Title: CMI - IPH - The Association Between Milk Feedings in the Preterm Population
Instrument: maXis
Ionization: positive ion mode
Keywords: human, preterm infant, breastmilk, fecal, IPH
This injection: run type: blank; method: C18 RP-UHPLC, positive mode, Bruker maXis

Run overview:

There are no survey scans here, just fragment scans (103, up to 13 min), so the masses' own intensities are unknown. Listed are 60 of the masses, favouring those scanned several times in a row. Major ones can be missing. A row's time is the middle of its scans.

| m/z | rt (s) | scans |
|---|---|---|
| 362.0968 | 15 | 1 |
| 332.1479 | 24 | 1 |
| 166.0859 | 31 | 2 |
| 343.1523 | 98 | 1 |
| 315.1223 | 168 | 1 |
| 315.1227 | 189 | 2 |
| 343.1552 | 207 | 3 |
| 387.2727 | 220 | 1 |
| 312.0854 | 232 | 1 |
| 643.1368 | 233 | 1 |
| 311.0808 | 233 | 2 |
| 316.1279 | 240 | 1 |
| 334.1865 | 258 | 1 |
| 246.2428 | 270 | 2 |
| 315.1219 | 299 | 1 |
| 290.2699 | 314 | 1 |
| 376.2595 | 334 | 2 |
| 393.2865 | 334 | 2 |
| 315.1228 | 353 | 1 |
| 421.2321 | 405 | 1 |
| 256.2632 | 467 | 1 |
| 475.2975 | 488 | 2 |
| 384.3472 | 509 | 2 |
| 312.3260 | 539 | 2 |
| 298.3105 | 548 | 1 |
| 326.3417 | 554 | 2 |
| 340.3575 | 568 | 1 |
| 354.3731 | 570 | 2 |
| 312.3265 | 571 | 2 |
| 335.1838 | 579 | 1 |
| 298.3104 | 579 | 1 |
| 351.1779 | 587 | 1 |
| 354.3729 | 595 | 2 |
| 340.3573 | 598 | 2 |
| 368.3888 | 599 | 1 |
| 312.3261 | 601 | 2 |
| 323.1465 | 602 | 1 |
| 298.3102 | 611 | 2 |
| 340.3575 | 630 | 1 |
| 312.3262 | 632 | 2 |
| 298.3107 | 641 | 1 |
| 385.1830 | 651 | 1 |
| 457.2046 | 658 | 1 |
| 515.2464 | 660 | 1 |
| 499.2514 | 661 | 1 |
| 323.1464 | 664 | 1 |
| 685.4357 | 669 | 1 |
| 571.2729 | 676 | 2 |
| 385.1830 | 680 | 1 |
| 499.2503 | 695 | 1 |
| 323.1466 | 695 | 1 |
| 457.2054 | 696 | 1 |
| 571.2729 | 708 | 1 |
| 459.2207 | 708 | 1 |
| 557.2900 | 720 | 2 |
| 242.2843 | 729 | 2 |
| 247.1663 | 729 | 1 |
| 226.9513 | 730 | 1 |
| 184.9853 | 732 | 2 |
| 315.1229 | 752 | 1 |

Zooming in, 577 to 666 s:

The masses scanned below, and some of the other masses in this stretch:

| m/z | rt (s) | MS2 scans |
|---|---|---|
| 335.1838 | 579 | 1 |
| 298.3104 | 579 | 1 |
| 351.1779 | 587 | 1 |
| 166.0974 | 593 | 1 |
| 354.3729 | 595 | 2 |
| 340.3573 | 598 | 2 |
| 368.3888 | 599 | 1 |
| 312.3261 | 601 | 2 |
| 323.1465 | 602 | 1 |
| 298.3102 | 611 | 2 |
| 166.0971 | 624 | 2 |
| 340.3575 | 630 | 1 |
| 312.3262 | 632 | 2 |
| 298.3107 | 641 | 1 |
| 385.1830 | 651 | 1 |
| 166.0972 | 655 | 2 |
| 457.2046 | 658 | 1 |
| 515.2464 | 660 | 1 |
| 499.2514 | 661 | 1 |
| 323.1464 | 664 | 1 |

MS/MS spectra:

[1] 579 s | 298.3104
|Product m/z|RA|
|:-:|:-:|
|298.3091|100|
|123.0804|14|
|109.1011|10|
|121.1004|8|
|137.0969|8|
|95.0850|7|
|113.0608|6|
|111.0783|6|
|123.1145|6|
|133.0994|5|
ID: Tentative composition C19H40NO+.

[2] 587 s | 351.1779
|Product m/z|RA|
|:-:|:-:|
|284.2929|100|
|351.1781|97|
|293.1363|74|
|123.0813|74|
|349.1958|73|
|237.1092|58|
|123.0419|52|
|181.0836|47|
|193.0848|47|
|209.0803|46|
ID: No formula scored well. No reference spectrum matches.

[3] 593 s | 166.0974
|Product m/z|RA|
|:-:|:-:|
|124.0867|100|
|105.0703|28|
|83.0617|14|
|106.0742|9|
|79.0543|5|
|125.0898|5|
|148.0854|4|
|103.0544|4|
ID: Tentative composition C8H12N3O+. (p = 0.63).
Fragment ions:
  124.0867 = C6H10N3+ (C2H2O lost)
  79.0543 = C6H7+ (C2H5N3O lost)

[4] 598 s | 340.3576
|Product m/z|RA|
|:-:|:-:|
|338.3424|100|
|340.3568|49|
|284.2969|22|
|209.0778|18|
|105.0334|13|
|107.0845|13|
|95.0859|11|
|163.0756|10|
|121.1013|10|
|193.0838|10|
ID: Ion formula C22H46NO+; adduct and structure open.

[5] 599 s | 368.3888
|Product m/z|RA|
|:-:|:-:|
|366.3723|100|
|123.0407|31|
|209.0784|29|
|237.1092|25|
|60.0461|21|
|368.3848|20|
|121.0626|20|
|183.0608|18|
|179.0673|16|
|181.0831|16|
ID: No formula scored well. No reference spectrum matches.

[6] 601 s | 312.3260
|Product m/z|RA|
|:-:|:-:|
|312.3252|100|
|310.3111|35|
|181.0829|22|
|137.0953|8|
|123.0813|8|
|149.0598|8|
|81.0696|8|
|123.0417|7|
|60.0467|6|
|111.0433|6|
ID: Likely formula C20H41NO ([M+H]+, ion C20H42NO+).

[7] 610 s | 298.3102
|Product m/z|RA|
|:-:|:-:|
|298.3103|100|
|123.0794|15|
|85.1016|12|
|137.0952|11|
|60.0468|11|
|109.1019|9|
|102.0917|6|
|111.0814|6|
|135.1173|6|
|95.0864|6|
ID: Ion formula C19H40NO+; adduct and structure open.

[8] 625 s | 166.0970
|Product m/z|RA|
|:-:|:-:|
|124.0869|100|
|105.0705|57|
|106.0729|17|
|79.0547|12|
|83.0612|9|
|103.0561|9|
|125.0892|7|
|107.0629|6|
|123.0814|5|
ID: Tentative composition C8H12N3O+. (p = 0.63).
Fragment ions:
  124.0869 = C6H10N3+ (C2H2O lost)
  83.0612 = C4H7N2+ (C4H5NO lost)
  79.0547 = C6H7+ (C2H5N3O lost)

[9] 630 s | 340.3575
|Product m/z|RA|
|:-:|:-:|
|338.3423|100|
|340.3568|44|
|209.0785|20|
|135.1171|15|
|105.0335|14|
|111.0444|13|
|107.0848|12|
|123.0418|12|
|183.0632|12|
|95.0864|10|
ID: Ion formula C22H46NO+; adduct and structure open. This scan alone may not settle the call.

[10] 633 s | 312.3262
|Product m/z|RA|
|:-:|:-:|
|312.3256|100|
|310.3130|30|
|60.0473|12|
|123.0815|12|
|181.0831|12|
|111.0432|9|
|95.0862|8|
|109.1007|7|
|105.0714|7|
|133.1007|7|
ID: Tentative composition C20H42NO+. This scan alone may not settle the call.

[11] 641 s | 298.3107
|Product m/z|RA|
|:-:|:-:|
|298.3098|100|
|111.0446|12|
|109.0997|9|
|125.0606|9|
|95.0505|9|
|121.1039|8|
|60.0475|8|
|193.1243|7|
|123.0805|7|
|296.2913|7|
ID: Tentative composition C19H40NO+. This scan alone may not settle the call.

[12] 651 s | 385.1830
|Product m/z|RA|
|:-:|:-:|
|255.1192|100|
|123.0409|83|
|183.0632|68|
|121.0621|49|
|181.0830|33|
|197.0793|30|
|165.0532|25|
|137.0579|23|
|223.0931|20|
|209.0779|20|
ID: Tentative composition C17H30NaO8+. (p = 0.60).
Fragment ions:
  255.1192 = C11H20NaO5+
  223.0931 = C10H16NaO4+
  209.0779 = C9H14NaO4+
  197.0793 = C8H14NaO4+
  183.0632 = C7H12NaO4+
  181.0830 = C8H14NaO3+
  165.0532 = C7H10NaO3+
  137.0579 = C6H10NaO2+
  121.0621 = C6H10NaO+

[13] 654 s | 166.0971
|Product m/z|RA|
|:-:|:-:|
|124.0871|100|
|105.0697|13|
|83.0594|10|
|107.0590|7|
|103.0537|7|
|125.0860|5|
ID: Tentative composition C8H12N3O+. (p = 0.63).
Fragment ions:
  124.0871 = C6H10N3+ (C2H2O lost)
  83.0594 = C4H7N2+ (C4H5NO lost)

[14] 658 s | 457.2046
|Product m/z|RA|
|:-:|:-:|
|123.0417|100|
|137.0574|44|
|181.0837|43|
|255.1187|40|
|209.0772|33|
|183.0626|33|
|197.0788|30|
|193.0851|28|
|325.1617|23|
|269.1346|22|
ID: Tentative composition C20H34NaO10+. This spectrum alone may not be enough to confirm it. (p = 0.64).
Fragment ions:
  325.1617 = C15H26NaO6+
  269.1346 = C12H22NaO5+
  255.1187 = C11H20NaO5+
  209.0772 = C9H14NaO4+
  197.0788 = C8H14NaO4+
  193.0851 = C11H13O3+
  183.0626 = C7H12NaO4+
  181.0837 = C8H14NaO3+
  137.0574 = C6H10NaO2+

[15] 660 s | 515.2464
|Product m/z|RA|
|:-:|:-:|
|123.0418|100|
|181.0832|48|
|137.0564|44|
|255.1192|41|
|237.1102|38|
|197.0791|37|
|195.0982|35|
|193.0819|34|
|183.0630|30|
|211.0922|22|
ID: Tentative composition C21H35N6O9+. This spectrum alone may not be enough to confirm it. (p = 0.75).
Fragment ions:
  237.1102 = C9H13N6O2+
  211.0922 = C6H15N2O6+
  197.0791 = C6H9N6O2+
  181.0832 = C6H9N6O+

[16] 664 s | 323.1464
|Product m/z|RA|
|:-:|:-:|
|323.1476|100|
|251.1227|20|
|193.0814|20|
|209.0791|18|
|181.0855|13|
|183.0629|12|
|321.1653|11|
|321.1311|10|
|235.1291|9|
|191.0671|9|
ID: Tentative composition C17H23O6+. This scan alone may not settle the call.

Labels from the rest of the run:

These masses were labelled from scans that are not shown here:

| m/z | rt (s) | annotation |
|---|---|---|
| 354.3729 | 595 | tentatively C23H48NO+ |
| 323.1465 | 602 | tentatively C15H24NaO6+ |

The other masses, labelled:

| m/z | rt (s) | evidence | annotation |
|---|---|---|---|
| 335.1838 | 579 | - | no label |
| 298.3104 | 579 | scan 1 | tentatively C19H40NO+ |
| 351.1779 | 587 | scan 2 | no label |
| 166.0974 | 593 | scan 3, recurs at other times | tentatively C8H12N3O+ (perhaps background, or a peak's tail) |
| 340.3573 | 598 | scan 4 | probably C22H46NO+ |
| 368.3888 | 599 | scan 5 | no label |
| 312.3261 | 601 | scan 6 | probably C20H41NO [M+H]+ |
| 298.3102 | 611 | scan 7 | probably C19H40NO+ |
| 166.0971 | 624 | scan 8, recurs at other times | tentatively C8H12N3O+ (perhaps background, or a peak's tail) |
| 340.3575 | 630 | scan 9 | probably C22H46NO+ |
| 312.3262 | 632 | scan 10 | tentatively C20H42NO+ |
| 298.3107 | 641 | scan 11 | tentatively C19H40NO+ |
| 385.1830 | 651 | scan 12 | tentatively C17H30NaO8+ |
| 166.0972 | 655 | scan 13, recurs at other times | tentatively C8H12N3O+ (perhaps background, or a peak's tail) |
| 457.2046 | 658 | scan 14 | tentatively C20H34NaO10+ |
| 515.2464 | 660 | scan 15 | tentatively C21H35N6O9+ |
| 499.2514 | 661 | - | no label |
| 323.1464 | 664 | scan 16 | tentatively C17H23O6+ |